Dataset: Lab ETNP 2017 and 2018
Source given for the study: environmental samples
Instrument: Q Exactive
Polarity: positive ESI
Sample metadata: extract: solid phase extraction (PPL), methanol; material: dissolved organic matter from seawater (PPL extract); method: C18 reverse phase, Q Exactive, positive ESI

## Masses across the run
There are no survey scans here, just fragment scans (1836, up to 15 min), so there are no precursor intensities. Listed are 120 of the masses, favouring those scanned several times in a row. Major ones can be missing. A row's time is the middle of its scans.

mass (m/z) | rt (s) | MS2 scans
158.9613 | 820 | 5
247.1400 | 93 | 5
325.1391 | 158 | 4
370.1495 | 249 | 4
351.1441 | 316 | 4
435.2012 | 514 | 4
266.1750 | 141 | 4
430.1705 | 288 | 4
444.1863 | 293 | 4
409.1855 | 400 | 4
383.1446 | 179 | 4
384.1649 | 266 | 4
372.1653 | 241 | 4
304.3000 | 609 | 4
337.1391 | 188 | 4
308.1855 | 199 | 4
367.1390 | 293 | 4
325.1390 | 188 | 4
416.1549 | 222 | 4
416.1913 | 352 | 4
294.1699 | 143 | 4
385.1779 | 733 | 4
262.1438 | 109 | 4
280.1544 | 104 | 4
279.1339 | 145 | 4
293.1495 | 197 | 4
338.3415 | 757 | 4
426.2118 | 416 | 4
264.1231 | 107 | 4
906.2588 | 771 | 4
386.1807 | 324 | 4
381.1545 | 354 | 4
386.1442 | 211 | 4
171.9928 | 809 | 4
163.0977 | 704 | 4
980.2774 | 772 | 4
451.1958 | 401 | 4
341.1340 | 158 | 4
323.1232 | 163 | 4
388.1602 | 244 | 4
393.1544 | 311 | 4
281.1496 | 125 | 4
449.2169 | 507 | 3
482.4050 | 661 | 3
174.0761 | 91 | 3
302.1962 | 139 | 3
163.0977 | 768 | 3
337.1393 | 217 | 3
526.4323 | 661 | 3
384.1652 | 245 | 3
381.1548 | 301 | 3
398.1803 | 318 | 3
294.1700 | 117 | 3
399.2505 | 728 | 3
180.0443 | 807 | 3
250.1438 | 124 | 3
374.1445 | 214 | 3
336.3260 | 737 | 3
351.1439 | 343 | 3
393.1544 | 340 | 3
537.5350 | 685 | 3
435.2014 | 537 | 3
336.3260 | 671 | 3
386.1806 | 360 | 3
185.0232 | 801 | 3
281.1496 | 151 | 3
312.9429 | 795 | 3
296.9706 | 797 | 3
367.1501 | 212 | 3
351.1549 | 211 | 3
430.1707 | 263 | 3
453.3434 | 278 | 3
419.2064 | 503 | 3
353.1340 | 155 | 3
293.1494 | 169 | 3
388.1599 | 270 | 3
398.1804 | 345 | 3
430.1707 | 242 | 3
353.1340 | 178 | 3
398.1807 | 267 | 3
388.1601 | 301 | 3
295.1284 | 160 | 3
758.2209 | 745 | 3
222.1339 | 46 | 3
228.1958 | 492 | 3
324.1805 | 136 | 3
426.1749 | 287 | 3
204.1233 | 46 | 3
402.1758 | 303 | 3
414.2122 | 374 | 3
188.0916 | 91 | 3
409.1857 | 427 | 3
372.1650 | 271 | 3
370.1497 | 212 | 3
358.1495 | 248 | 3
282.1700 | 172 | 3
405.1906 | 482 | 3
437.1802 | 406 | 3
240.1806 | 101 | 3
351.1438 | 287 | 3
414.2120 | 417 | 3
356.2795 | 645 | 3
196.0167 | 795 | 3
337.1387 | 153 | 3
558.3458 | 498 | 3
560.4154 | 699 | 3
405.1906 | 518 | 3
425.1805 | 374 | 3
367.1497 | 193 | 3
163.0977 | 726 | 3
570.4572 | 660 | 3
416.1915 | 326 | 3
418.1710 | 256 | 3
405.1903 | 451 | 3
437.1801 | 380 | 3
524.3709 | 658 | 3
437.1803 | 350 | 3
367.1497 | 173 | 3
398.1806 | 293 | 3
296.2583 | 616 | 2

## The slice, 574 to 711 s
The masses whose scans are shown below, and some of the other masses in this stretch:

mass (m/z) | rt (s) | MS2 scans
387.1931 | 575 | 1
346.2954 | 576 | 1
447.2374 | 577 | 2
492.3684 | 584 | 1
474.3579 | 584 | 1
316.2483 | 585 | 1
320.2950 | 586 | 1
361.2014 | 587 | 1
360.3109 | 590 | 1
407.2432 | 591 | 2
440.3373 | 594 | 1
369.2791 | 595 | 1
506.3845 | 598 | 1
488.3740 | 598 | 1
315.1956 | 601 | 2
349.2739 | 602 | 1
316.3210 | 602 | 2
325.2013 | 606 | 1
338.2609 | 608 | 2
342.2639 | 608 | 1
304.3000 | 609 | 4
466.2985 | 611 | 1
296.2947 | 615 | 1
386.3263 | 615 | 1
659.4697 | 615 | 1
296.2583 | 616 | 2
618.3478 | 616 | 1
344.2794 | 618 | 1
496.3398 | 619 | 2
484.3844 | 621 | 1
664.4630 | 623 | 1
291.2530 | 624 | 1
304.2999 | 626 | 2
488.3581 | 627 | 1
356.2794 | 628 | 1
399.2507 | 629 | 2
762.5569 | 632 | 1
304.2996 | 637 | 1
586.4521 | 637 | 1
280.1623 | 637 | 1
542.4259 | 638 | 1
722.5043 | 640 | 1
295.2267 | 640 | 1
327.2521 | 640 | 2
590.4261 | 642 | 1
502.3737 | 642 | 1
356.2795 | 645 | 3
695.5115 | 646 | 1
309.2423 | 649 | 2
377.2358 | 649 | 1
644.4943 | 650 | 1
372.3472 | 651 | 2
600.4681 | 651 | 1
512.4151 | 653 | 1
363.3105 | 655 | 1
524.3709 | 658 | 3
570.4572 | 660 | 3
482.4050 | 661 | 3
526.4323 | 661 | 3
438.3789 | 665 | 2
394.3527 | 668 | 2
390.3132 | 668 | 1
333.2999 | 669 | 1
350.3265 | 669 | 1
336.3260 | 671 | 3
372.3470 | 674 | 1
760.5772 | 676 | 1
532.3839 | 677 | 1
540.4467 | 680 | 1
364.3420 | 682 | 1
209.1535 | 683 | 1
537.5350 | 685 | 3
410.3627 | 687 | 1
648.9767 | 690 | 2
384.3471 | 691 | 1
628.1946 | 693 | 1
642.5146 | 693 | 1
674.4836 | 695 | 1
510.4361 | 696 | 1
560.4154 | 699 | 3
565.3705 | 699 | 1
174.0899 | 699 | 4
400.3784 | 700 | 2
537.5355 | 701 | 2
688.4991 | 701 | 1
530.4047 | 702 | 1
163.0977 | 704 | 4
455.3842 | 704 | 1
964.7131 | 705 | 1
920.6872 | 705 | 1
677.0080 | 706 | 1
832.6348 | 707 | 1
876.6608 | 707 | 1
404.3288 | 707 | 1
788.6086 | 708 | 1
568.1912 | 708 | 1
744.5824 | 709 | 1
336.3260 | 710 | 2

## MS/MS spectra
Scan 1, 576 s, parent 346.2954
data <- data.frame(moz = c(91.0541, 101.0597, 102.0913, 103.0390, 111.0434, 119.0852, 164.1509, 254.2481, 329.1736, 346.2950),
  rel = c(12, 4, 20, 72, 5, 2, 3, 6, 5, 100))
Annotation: Ion formula probably C19H40NO4+. Another ion of the same compound would help confirm this. Estimated probability 0.62.
Peak assignments:
- 91.0541 C7H7+
- 101.0597 C5H9O2+
- 102.0913 C5H12NO+
- 103.0390 C4H7O3+
- 111.0434 C6H7O2+
- 254.2481 C16H32NO+ (C3H8O3 lost)
- 346.2950 C19H40NO4+ (precursor)

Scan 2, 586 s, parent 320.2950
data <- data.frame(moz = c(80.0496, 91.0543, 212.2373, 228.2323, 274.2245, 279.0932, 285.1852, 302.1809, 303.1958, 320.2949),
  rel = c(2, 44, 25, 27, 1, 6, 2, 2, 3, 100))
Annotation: C21H38NO+; most likely C21H38NO as [M]+. No structure assigned. Estimated probability 0.86. Class: Benzene and substituted derivatives.
Peak assignments:
- 91.0543 C7H7+
- 212.2373 C14H30N+
- 228.2323 C14H30NO+ (C7H8 lost)
- 320.2949 C21H38NO+ (precursor)

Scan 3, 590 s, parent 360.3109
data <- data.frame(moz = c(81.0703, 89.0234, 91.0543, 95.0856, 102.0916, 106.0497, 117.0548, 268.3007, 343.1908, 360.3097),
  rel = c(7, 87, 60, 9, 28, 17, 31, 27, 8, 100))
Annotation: Ion formula probably C20H42NO4+. Estimated probability 0.59.
Peak assignments:
- 81.0703 C6H9+
- 89.0234 C3H5O3+
- 91.0543 C7H7+
- 95.0856 C7H11+
- 102.0916 C5H12NO+
- 106.0497 C3H8NO3+
- 117.0548 C5H9O3+
- 268.3007 C18H38N+ (C2H4O4 lost)
- 360.3097 C20H42NO4+ (precursor)

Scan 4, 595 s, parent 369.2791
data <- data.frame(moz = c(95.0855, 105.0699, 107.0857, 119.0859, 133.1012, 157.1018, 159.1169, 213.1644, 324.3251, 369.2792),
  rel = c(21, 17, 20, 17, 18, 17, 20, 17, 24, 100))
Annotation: Ion formula C25H37O2+; adduct and structure open. Estimated probability 0.99.
Peak assignments:
- 95.0855 C7H11+
- 105.0699 C8H9+
- 107.0857 C8H11+
- 119.0859 C9H11+
- 133.1012 C10H13+
- 157.1018 C12H13+
- 159.1169 C12H15+
- 213.1644 C16H21+
- 369.2792 C25H37O2+ (precursor)

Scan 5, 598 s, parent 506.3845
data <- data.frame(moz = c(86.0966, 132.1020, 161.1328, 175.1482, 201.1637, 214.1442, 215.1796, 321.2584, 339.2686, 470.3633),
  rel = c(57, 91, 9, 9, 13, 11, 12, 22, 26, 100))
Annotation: Likely leucinodeoxycholic acid, CC(C)CC(NC(=O)CCC(C)C1CCC2C3CCC4CC(O)CCC4(C)C3CC(O)C12C)C(=O)O or a close isomer (C30H51NO5, [M+H]+). Estimated probability 0.72. Class: Steroids and steroid derivatives.
Peak assignments:
- 86.0966 C5H12N+
- 132.1020 C6H14NO2+
- 161.1328 C12H17+
- 175.1482 C13H19+
- 201.1637 C15H21+
- 214.1442 C11H20NO3+
- 215.1796 C16H23+
- 470.3633 C30H48NO3+ (2 H2O lost)

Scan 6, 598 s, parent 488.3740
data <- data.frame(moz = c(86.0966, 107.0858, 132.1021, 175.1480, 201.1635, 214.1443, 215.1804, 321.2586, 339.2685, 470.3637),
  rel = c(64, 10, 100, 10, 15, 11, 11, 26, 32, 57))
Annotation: Appears at about the same time as scan 5, and the two masses fit one molecule, C30H51NO5, as [M+H]+ there and [M+H-H2O]+ here. [M+H-H2O]+ of C30H51NO5; a weak lead is leucinodeoxycholic acid, CC(C)CC(NC(=O)CCC(C)C1CCC2C3CCC4CC(O)CCC4(C)C3CC(O)C12C)C(=O)O or something close to it. Estimated probability 0.51. Class: Steroids and steroid derivatives.
Peak assignments:
- 86.0966 C5H12N+
- 107.0858 C8H11+
- 132.1021 C6H14NO2+
- 175.1480 C13H19+
- 201.1635 C15H21+
- 214.1443 C11H20NO3+
- 215.1804 C16H23+
- 339.2685 C24H35O+
- 470.3637 C30H48NO3+ (H2O lost)

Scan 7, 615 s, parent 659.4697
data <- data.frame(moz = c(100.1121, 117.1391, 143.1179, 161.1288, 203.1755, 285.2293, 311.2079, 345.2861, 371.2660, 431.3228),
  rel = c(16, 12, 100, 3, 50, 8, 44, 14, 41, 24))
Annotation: C32H63N6O8+; most likely C32H62N6O8 as [M+H]+. No structure assigned. Estimated probability 0.84. Class: Organic carbonic acids and derivatives.
Structure candidates for C32H62N6O8 [M+H]+, most likely first:
- 21% CC(C)OC(=O)NCCCCCCNC(=O)N(CCCCCCNC(=O)OC(C)C)C(=O)NCCCCCCNC(=O)OC(C)C (in silico)
- 79% something else
Peak assignments:
- 100.1121 C6H14N+
- 117.1391 C6H17N2+
- 143.1179 C7H15N2O+
- 203.1755 C10H23N2O2+
- 285.2293 C14H29N4O2+
- 311.2079 C15H27N4O3+
- 345.2861 C17H37N4O3+
- 371.2660 C18H35N4O4+
- 431.3228 C21H43N4O5+

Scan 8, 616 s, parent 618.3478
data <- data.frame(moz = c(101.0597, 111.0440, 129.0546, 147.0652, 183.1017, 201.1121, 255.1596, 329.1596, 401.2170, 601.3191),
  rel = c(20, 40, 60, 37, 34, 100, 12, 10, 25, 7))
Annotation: Likely (AA-BD)3 cyclic, O=C1CCCCC(=O)OCCCCOC(=O)CCCCC(=O)OCCCCOC(=O)CCCCC(=O)OCCCCO1 (C30H48O12, [M+NH4]+). Estimated probability 0.81. Class: Carboxylic acids and derivatives.
Structure candidates for C30H48O12 [M+NH4]+, most likely first:
- 81% (AA-BD)3 cyclic, O=C1CCCCC(=O)OCCCCOC(=O)CCCCC(=O)OCCCCOC(=O)CCCCC(=O)OCCCCO1
- 19% something else
Peak assignments:
- 101.0597 C5H9O2+
- 111.0440 C6H7O2+
- 129.0546 C6H9O3+
- 147.0652 C6H11O4+
- 183.1017 C10H15O3+
- 201.1121 C10H17O4+
- 255.1596 C14H23O4+
- 329.1596 C16H25O7+
- 401.2170 C20H33O8+

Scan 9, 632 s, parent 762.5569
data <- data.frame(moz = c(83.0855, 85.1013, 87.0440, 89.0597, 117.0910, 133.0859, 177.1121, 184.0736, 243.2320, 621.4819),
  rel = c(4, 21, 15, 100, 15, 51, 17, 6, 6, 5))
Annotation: Ion formula probably C37H80NO14+. Estimated probability 0.60. Class: Organooxygen compounds.
Structure candidates for C37H76O14 [M+NH4]+, most likely first:
- 12% CCCCCCCCCCOCC(C)OCCOCCOCCOCCOCCOCCOCCOCCOCCOCCOCCOCCO (in silico)
- 3% CCCCCCCCCCCOCCOCCOCCOCCOCCOCCOCCOCCOCCOCCOCCOCCOCCO
- 85% something else
Peak assignments:
- 85.1013 C6H13+
- 87.0440 C4H7O2+
- 89.0597 C4H9O2+
- 117.0910 C6H13O2+
- 133.0859 C6H13O3+
- 177.1121 C8H17O4+
- 243.2320 C15H31O2+

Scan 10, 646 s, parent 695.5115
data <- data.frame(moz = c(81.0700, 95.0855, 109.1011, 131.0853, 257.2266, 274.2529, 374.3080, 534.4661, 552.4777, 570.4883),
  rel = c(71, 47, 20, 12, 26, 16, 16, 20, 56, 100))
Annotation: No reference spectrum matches. Formula candidates: C39H72N2O6P+ 0.17. Small ions: 131.0853 C10H11+, 109.1011 C8H13+, 95.0855 C7H11+, 81.0700 C6H9+.

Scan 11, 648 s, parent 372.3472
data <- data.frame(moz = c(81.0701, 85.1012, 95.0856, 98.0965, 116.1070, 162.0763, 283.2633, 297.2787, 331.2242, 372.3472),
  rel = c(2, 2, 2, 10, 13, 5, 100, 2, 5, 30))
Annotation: Likely 2-hexadecanoyloxyethyl-(2-hydroxyethyl)-dimethylazanium, CCCCCCCCCCCCCCCC(=O)OCC[N+](C)(C)CCO or a close isomer (C22H46NO3, [M]+). Estimated probability 0.78.
Peak assignments:
- 98.0965 C6H12N+
- 116.1070 C6H14NO+
- 283.2633 C18H35O2+ (C4H11NO lost)
- 372.3472 C22H46NO3+ (precursor)

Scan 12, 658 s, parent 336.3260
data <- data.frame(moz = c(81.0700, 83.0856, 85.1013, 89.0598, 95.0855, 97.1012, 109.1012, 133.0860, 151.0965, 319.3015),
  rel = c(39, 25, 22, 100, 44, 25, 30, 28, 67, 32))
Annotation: Ion formula probably C22H42NO+. Estimated probability 0.87.
Peak assignments:
- 81.0700 C6H9+
- 83.0856 C6H11+
- 85.1013 C6H13+
- 95.0855 C7H11+
- 97.1012 C7H13+
- 109.1012 C8H13+

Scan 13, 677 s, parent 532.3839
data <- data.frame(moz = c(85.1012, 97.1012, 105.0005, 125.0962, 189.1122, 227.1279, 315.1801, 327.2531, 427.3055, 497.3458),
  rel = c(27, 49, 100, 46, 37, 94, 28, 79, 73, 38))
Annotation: Ion formula probably C28H54NO8+. Another ion of the same compound would help confirm this. Estimated probability 0.70.
Peak assignments:
- 85.1012 C6H13+
- 97.1012 C7H13+
- 125.0962 C8H13O+
- 189.1122 C9H17O4+
- 227.1279 C12H19O4+
- 315.1801 C16H27O6+
- 327.2531 C19H35O4+
- 427.3055 C24H43O6+

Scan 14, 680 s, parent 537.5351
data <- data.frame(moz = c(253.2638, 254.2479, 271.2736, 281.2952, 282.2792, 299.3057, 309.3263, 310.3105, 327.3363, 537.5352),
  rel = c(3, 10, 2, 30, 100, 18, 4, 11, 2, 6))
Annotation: [M+H]+ of C34H68N2O2; a weak lead is N-[2-(hexadecanoylamino)ethyl]hexadecanamide, CCCCCCCCCCCCCCCC(=O)NCCNC(=O)CCCCCCCCCCCCCCC or something close to it. Estimated probability 0.57. Class: Fatty Acyls.
Peak assignments:
- 254.2479 C16H32NO+
- 281.2952 C18H37N2+
- 282.2792 C18H36NO+
- 299.3057 C18H39N2O+
- 310.3105 C20H40NO+
- 537.5352 C34H69N2O2+ (precursor)

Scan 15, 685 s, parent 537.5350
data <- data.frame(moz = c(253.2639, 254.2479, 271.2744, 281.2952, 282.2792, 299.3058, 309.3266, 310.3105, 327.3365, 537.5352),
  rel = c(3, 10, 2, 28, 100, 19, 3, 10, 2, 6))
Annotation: [M+H]+ of C34H68N2O2; a weak lead is N-[2-(hexadecanoylamino)ethyl]hexadecanamide, CCCCCCCCCCCCCCCC(=O)NCCNC(=O)CCCCCCCCCCCCCCC or something close to it. Estimated probability 0.57.
Peak assignments:
- 254.2479 C16H32NO+
- 281.2952 C18H37N2+
- 282.2792 C18H36NO+
- 299.3058 C18H39N2O+
- 310.3105 C20H40NO+
- 537.5352 C34H69N2O2+ (precursor)

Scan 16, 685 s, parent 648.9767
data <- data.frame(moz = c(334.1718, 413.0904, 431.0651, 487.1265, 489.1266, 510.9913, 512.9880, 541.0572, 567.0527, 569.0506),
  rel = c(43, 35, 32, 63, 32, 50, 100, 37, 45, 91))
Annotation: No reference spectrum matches. No confident formula.

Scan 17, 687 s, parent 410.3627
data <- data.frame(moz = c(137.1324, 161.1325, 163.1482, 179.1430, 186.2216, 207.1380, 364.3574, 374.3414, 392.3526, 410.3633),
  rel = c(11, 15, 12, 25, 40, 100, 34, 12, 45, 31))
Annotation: C25H48NO3+; most likely C25H47NO3 as [M+H]+. No structure assigned. Estimated probability 0.96.
Peak assignments:
- 137.1324 C10H17+
- 161.1325 C12H17+
- 163.1482 C12H19+
- 179.1430 C12H19O+
- 186.2216 C12H28N+
- 207.1380 C13H19O2+
- 364.3574 C24H46NO+ (CH2O2 lost)
- 374.3414 C25H44NO+ (2 H2O lost)
- 392.3526 C25H46NO2+ (H2O lost)
- 410.3633 C25H48NO3+ (precursor)

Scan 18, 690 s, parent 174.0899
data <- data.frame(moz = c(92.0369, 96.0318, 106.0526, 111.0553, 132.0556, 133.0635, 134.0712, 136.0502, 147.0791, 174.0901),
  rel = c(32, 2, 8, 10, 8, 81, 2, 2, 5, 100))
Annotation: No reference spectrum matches. No confident formula. Small ions: 132.0556 C7H6N3+.

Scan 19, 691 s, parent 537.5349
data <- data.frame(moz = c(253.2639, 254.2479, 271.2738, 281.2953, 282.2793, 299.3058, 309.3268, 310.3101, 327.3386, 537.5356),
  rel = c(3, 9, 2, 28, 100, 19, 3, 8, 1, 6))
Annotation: [M+H]+ of C34H68N2O2; a weak lead is N-[2-(hexadecanoylamino)ethyl]hexadecanamide, CCCCCCCCCCCCCCCC(=O)NCCNC(=O)CCCCCCCCCCCCCCC or something close to it. Estimated probability 0.57. Class: Fatty Acyls.
Peak assignments:
- 254.2479 C16H32NO+
- 281.2953 C18H37N2+
- 282.2793 C18H36NO+
- 299.3058 C18H39N2O+
- 310.3101 C20H40NO+
- 537.5356 C34H69N2O2+ (precursor)

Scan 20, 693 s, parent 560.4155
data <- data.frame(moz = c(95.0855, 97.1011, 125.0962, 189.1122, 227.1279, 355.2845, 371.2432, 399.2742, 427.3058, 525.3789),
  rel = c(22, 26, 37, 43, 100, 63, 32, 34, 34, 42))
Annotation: Ion formula probably C30H58NO8+.
Peak assignments:
- 95.0855 C7H11+
- 97.1011 C7H13+
- 125.0962 C8H13O+
- 189.1122 C9H17O4+
- 227.1279 C12H19O4+
- 355.2845 C21H39O4+
- 371.2432 C20H35O6+
- 399.2742 C22H39O6+
- 427.3058 C24H43O6+
- 525.3789 C30H53O7+ (H2O + NH3 lost)

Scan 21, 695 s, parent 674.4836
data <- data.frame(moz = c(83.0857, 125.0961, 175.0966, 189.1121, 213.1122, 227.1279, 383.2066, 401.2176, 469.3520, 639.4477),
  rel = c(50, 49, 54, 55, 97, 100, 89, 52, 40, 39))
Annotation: Ion formula probably C36H68NO10+.
Peak assignments:
- 83.0857 C6H11+
- 125.0961 C8H13O+
- 175.0966 C8H15O4+
- 189.1121 C9H17O4+
- 213.1122 C11H17O4+
- 227.1279 C12H19O4+
- 401.2176 C20H33O8+
- 469.3520 C27H49O6+
- 639.4477 C36H63O9+ (H2O + NH3 lost)

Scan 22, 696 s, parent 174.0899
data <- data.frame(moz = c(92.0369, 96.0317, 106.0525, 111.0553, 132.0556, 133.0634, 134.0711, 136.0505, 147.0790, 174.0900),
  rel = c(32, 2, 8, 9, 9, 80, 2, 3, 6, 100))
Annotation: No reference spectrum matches. No confident formula. Small ions: 132.0556 C7H6N3+.

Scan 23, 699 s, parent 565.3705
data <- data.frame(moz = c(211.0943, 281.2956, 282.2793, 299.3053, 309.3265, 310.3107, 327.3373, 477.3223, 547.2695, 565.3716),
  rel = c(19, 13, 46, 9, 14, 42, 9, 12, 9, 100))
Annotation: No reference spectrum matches. No confident formula.

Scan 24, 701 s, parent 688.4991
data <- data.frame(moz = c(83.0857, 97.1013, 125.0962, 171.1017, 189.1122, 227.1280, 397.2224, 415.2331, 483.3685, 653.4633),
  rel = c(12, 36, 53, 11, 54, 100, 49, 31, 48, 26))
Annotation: Ion formula probably C37H70NO10+.
Peak assignments:
- 83.0857 C6H11+
- 97.1013 C7H13+
- 125.0962 C8H13O+
- 171.1017 C9H15O3+
- 189.1122 C9H17O4+
- 227.1280 C12H19O4+
- 415.2331 C21H35O8+
- 483.3685 C28H51O6+
- 653.4633 C37H65O9+ (H2O + NH3 lost)

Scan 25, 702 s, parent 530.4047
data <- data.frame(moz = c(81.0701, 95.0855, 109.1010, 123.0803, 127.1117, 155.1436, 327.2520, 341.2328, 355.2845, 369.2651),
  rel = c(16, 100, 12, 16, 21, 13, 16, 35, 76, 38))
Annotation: Ion formula probably C29H56NO7+.
Peak assignments:
- 81.0701 C6H9+
- 95.0855 C7H11+
- 109.1010 C8H13+
- 123.0803 C8H11O+
- 127.1117 C8H15O+
- 155.1436 C10H19O+
- 327.2520 C19H35O4+
- 341.2328 C19H33O5+
- 355.2845 C21H39O4+

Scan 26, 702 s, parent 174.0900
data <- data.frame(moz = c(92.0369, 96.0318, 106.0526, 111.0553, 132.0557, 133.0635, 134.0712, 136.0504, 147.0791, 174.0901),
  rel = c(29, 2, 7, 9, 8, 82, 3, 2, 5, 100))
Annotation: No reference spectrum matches. No confident formula. Small ions: 132.0557 C7H6N3+.

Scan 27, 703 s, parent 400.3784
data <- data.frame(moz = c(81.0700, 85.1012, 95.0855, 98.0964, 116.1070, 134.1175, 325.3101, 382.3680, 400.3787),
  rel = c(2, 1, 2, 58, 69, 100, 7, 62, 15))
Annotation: C24H50NO3+; most likely C24H49NO3 as [M+H]+. No structure assigned. Estimated probability 0.99. Class: Fatty Acyls.
Structure candidates for C24H49NO3 [M+H]+, most likely first:
- 23% N,N-bis(2-hydroxypropyl)octadecanamide, CCCCCCCCCCCCCCCCCC(=O)N(CC(C)O)CC(C)O
- 77% something else
Peak assignments:
- 98.0964 C6H12N+
- 116.1070 C6H14NO+
- 134.1175 C6H16NO2+
- 325.3101 C21H41O2+ (C3H9NO lost)
- 382.3680 C24H48NO2+ (H2O lost)
- 400.3787 C24H50NO3+ (precursor)

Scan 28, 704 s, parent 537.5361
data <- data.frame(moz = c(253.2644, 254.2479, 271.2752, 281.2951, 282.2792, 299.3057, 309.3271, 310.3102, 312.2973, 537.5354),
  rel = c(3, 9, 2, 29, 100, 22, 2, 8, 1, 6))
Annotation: [M+H]+ of C34H68N2O2; a weak lead is N-[2-(hexadecanoylamino)ethyl]hexadecanamide, CCCCCCCCCCCCCCCC(=O)NCCNC(=O)CCCCCCCCCCCCCCC or something close to it. Estimated probability 0.57.
Peak assignments:
- 254.2479 C16H32NO+
- 281.2951 C18H37N2+
- 282.2792 C18H36NO+
- 299.3057 C18H39N2O+
- 310.3102 C20H40NO+
- 537.5354 C34H69N2O2+ (precursor)

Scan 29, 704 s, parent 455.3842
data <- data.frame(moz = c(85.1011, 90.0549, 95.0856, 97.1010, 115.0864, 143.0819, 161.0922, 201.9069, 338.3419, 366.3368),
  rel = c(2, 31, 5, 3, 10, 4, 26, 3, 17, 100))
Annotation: C26H51N2O4+; most likely C26H50N2O4 as [M+H]+. No structure assigned. Estimated probability 0.99. Class: Carboxylic acids and derivatives.
Structure candidates for C26H50N2O4 [M+H]+, most likely first:
- 24% CCCCCCCCCCCCCCCCCCCC(=O)NC(C)C(=O)NC(C)C(=O)O (in silico)
- 76% something else
Peak assignments:
- 90.0549 C3H8NO2+
- 95.0856 C7H11+
- 115.0864 C5H11N2O+
- 161.0922 C6H13N2O3+
- 338.3419 C22H44NO+
- 366.3368 C23H44NO2+ (C3H7NO2 lost)

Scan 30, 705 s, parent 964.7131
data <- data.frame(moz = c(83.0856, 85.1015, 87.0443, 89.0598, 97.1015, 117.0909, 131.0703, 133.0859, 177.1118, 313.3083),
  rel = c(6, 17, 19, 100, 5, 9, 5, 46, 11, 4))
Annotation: [M+NH4]+ of C48H98O17; a weak lead is CCCCCCCCCCCCCCCCOCCOCCOCCOCCOCCOCCOCCOCCOCCOCCOCCOCCOCCOCCOCCOCCO or something close to it. Estimated probability 0.62. Class: Organooxygen compounds.
Peak assignments:
- 83.0856 C6H11+
- 85.1015 C6H13+
- 87.0443 C4H7O2+
- 89.0598 C4H9O2+
- 97.1015 C7H13+
- 117.0909 C6H13O2+
- 131.0703 C6H11O3+
- 133.0859 C6H13O3+
- 177.1118 C8H17O4+

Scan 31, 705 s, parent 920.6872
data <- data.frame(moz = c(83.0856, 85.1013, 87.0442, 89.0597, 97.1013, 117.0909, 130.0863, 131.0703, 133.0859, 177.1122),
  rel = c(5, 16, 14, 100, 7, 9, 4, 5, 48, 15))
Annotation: [M+NH4]+ of C46H94O16; a weak lead is CCCCCCCCCCCCCCCCOCCOCCOCCOCCOCCOCCOCCOCCOCCOCCOCCOCCOCCOCCOCCO or something close to it. Estimated probability 0.51. Class: Organooxygen compounds.
Structure candidates for C46H94O16 [M+NH4]+, most likely first:
- 37% CCCCCCCCCCCCCCCCOCCOCCOCCOCCOCCOCCOCCOCCOCCOCCOCCOCCOCCOCCOCCO
- 63% something else
Peak assignments:
- 83.0856 C6H11+
- 85.1013 C6H13+
- 87.0442 C4H7O2+
- 89.0597 C4H9O2+
- 97.1013 C7H13+
- 117.0909 C6H13O2+
- 131.0703 C6H11O3+
- 133.0859 C6H13O3+
- 177.1122 C8H17O4+

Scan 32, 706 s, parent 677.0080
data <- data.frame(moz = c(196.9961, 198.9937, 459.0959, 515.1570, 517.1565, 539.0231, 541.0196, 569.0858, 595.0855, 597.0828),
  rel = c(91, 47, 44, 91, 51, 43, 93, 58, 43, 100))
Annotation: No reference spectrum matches. No confident formula.

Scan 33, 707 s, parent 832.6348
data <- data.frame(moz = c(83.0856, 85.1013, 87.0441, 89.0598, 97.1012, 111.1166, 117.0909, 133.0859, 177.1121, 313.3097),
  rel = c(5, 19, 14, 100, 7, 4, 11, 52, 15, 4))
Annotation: C42H90NO14+; most likely C42H86O14 as [M+NH4]+. No structure assigned. Estimated probability 0.96. Class: Organooxygen compounds.
Peak assignments:
- 83.0856 C6H11+
- 85.1013 C6H13+
- 87.0441 C4H7O2+
- 89.0598 C4H9O2+
- 97.1012 C7H13+
- 111.1166 C8H15+
- 117.0909 C6H13O2+
- 133.0859 C6H13O3+
- 177.1121 C8H17O4+

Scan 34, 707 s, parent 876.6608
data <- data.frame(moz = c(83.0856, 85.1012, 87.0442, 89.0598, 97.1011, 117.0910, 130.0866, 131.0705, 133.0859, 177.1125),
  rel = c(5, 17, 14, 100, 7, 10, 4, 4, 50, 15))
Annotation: C44H94NO15+; most likely C44H90O15 as [M+NH4]+. No structure assigned. Estimated probability 0.96. Class: Organooxygen compounds.
Structure candidates for C44H90O15 [M+NH4]+, most likely first:
- 43% CCCCCCCCCCCCCCCCOCCOCCOCCOCCOCCOCCOCCOCCOCCOCCOCCOCCOCCOCCO
- 57% something else
Peak assignments:
- 83.0856 C6H11+
- 85.1012 C6H13+
- 87.0442 C4H7O2+
- 89.0598 C4H9O2+
- 97.1011 C7H13+
- 117.0910 C6H13O2+
- 131.0705 C6H11O3+
- 133.0859 C6H13O3+
- 177.1125 C8H17O4+

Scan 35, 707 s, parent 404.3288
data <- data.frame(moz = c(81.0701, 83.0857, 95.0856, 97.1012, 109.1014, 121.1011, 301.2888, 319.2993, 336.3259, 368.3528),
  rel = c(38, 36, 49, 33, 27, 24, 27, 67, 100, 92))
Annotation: Ion formula probably C23H47ClNO2+. Estimated probability 0.52.
Peak assignments:
- 81.0701 C6H9+
- 83.0857 C6H11+
- 95.0856 C7H11+
- 97.1012 C7H13+
- 109.1014 C8H13+
- 121.1011 C9H13+
- 336.3259 C22H42NO+
- 368.3528 C23H46NO2+ (HCl lost)

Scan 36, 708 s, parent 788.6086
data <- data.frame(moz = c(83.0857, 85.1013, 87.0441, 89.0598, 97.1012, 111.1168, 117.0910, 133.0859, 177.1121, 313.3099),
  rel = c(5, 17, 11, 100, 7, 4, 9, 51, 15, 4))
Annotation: [M+NH4]+ of C40H82O13; a weak lead is CCCCCCCCCCCCCCCCOCCOCCOCCOCCOCCOCCOCCOCCOCCOCCOCCOCCO or something close to it. Estimated probability 0.52. Class: Organooxygen compounds.
Structure candidates for C40H82O13 [M+NH4]+, most likely first:
- 38% CCCCCCCCCCCCCCCCOCCOCCOCCOCCOCCOCCOCCOCCOCCOCCOCCOCCO
- 5% CCCCCCCCC(CCCCCC)COCCOCCOCCOCCOCCOCCOCCOCCOCCOCCOCCOCCO
- 4% CCCCCCCCCCCCC(CC)COCCOCCOCCOCCOCCOCCOCCOCCOCCOCCOCCOCCO
- 53% something else
Peak assignments:
- 83.0857 C6H11+
- 85.1013 C6H13+
- 87.0441 C4H7O2+
- 89.0598 C4H9O2+
- 97.1012 C7H13+
- 117.0910 C6H13O2+
- 133.0859 C6H13O3+
- 177.1121 C8H17O4+

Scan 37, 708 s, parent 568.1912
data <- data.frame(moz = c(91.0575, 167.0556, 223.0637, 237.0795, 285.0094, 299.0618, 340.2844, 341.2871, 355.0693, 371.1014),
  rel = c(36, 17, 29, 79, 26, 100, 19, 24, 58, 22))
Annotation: Reads as siloxane background ion. Estimated probability 0.95.

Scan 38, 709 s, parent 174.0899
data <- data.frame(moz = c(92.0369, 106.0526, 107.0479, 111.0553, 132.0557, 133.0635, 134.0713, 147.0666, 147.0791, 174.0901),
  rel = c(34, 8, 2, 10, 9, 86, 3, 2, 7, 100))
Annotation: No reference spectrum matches. No confident formula. Small ions: 132.0557 C7H6N3+.

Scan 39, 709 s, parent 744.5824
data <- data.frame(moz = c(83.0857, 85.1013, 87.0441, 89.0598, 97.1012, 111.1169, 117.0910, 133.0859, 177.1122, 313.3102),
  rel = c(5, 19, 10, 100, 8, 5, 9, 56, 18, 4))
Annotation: [M+NH4]+ of C38H78O12; a weak lead is CCCCCCCCCCCCCCCCOCCOCCOCCOCCOCCOCCOCCOCCOCCOCCOCCO or something close to it. Estimated probability 0.63. Class: Organooxygen compounds.
Peak assignments:
- 83.0857 C6H11+
- 85.1013 C6H13+
- 87.0441 C4H7O2+
- 89.0598 C4H9O2+
- 97.1012 C7H13+
- 111.1169 C8H15+
- 117.0910 C6H13O2+
- 133.0859 C6H13O3+
- 177.1122 C8H17O4+
- 313.3102 C20H41O2+

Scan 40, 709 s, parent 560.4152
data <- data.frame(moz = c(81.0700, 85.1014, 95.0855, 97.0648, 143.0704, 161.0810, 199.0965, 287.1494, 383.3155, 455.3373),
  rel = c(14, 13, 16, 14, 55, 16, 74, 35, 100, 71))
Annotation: Ion formula probably C30H58NO8+.
Peak assignments:
- 81.0700 C6H9+
- 85.1014 C6H13+
- 95.0855 C7H11+
- 97.0648 C6H9O+
- 143.0704 C7H11O3+
- 161.0810 C7H13O4+
- 199.0965 C10H15O4+
- 287.1494 C14H23O6+
- 383.3155 C23H43O4+
- 455.3373 C26H47O6+

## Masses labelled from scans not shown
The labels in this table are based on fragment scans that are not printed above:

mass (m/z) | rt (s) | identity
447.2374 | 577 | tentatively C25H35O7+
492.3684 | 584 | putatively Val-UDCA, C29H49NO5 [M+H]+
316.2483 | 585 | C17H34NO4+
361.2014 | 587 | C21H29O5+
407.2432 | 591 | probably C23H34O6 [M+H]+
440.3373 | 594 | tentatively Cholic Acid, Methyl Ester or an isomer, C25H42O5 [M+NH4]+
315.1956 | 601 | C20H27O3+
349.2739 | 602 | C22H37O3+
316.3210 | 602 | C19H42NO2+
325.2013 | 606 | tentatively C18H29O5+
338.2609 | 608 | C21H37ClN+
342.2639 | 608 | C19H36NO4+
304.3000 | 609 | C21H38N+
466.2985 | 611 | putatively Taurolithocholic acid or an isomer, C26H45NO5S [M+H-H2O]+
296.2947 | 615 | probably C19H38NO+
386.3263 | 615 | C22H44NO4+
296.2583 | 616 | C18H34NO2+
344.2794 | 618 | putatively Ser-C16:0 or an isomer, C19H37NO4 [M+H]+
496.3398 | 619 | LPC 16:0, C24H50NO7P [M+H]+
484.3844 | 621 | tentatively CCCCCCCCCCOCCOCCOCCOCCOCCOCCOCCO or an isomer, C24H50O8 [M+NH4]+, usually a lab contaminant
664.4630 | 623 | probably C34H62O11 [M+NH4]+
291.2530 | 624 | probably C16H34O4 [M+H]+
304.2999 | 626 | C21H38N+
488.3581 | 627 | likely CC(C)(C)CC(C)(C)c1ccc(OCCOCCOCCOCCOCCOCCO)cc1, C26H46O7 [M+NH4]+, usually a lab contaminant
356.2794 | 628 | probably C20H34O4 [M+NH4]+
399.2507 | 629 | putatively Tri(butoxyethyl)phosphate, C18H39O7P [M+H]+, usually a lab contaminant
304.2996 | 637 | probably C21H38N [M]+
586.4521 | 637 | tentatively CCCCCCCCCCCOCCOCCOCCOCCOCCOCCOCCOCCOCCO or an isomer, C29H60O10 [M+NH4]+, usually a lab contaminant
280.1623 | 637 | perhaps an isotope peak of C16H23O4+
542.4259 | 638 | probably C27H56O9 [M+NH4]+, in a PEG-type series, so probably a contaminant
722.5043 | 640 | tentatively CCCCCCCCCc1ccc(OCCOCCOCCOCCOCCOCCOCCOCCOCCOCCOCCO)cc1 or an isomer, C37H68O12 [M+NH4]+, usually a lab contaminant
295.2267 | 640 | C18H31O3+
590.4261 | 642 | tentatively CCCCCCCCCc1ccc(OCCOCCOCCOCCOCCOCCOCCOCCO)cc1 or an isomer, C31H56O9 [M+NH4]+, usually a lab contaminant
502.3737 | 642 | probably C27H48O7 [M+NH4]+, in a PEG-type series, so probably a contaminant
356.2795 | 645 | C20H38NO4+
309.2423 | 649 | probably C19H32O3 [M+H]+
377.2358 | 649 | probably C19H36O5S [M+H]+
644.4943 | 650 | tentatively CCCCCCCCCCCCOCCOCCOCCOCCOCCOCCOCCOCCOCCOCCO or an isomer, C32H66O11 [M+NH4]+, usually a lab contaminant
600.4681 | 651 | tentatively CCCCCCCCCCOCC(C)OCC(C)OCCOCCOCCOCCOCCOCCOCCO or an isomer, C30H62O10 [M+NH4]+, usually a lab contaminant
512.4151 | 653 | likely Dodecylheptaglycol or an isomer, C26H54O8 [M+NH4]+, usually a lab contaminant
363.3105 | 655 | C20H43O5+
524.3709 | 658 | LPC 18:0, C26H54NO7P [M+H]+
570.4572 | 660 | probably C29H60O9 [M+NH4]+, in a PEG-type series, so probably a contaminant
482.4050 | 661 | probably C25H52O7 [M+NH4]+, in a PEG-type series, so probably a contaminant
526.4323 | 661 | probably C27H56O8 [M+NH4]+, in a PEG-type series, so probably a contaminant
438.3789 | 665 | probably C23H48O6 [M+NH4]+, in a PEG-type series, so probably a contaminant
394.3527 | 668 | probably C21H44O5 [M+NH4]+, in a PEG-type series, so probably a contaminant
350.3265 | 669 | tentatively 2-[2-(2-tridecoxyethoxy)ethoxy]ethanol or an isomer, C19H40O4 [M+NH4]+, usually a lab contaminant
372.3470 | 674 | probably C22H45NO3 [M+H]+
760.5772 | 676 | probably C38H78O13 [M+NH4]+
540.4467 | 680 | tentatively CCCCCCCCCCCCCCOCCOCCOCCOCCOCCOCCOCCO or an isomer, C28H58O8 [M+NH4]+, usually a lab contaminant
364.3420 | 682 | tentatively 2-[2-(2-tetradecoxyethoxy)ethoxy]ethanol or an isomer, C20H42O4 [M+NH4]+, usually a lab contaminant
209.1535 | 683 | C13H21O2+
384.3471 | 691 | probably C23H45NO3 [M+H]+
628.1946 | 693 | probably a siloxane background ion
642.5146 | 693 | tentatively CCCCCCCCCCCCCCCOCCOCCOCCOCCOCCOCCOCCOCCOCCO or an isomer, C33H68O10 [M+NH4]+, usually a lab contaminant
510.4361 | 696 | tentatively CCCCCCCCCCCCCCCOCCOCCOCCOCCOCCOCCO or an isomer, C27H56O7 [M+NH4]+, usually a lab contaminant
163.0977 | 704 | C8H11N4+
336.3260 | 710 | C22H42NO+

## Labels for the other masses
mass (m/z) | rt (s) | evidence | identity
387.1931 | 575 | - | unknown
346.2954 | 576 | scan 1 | tentatively C19H40NO4+
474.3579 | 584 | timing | probably [M+H-H2O]+ of the molecule that gives 492.3684 (putatively Val-UDCA)
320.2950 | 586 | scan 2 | probably C21H38NO [M]+
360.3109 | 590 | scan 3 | tentatively C20H42NO4+
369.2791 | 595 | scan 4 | C25H37O2+
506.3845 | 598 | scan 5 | likely leucinodeoxycholic acid or an isomer, C30H51NO5 [M+H]+
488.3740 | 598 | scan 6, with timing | probably [M+H-H2O]+ of the molecule that gives 506.3845 (likely leucinodeoxycholic acid or an isomer)
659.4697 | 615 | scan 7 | probably C32H62N6O8 [M+H]+
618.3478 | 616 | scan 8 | likely (AA-BD)3 cyclic, C30H48O12 [M+NH4]+, usually a lab contaminant
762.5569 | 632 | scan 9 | tentatively C37H80NO14+
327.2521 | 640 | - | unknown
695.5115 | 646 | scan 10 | unknown
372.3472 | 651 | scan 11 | likely 2-hexadecanoyloxyethyl-(2-hydroxyethyl)-dimethylazanium or an isomer, C22H46NO3 [M]+
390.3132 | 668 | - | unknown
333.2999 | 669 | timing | probably [M+H]+ of the molecule that gives 350.3265 (tentatively 2-[2-(2-tridecoxyethoxy)ethoxy]ethanol or an isomer), usually a lab contaminant
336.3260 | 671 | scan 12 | tentatively C22H42NO+
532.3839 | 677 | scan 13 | tentatively C28H54NO8+
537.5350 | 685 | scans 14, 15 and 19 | tentatively N-[2-(hexadecanoylamino)ethyl]hexadecanamide or an isomer, C34H68N2O2 [M+H]+, usually a lab contaminant
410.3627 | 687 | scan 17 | probably C25H47NO3 [M+H]+
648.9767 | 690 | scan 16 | unknown
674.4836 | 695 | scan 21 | tentatively C36H68NO10+
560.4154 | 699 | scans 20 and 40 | tentatively C30H58NO8+
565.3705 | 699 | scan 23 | unknown
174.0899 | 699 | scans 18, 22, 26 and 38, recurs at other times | unknown (perhaps background, or a peak's tail)
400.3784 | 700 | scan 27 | probably C24H49NO3 [M+H]+
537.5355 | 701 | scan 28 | tentatively N-[2-(hexadecanoylamino)ethyl]hexadecanamide or an isomer, C34H68N2O2 [M+H]+, usually a lab contaminant
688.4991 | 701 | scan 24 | tentatively C37H70NO10+
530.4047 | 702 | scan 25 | tentatively C29H56NO7+
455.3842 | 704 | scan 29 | probably C26H50N2O4 [M+H]+
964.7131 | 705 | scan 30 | tentatively CCCCCCCCCCCCCCCCOCCOCCOCCOCCOCCOCCOCCOCCOCCOCCOCCOCCOCCOCCOCCOCCO or an isomer, C48H98O17 [M+NH4]+, usually a lab contaminant
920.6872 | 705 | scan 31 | tentatively CCCCCCCCCCCCCCCCOCCOCCOCCOCCOCCOCCOCCOCCOCCOCCOCCOCCOCCOCCOCCO or an isomer, C46H94O16 [M+NH4]+, usually a lab contaminant
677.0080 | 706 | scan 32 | unknown
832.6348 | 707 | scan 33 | probably C42H86O14 [M+NH4]+, in a PEG-type series, so probably a contaminant
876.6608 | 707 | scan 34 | probably C44H90O15 [M+NH4]+, in a PEG-type series, so probably a contaminant
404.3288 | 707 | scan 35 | tentatively C23H47ClNO2+
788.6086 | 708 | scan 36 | tentatively CCCCCCCCCCCCCCCCOCCOCCOCCOCCOCCOCCOCCOCCOCCOCCOCCOCCO or an isomer, C40H82O13 [M+NH4]+, usually a lab contaminant
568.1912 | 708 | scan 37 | probably a siloxane background ion
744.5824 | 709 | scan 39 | tentatively CCCCCCCCCCCCCCCCOCCOCCOCCOCCOCCOCCOCCOCCOCCOCCOCCO or an isomer, C38H78O12 [M+NH4]+, usually a lab contaminant

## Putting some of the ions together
- At 584 s, 2 masses probably come from one molecule, putatively Val-UDCA (C29H49NO5): 492.3684 [M+H]+ and 474.3579 [M+H-H2O]+.
- At 598 s, 2 masses probably come from one molecule, likely leucinodeoxycholic acid or an isomer (C30H51NO5): 506.3845 [M+H]+ and 488.3740 [M+H-H2O]+.
- At 669 s, 2 masses probably come from one molecule, tentatively 2-[2-(2-tridecoxyethoxy)ethoxy]ethanol or an isomer (C19H40O4), usually a lab contaminant: 350.3265 [M+NH4]+ and 333.2999 [M+H]+.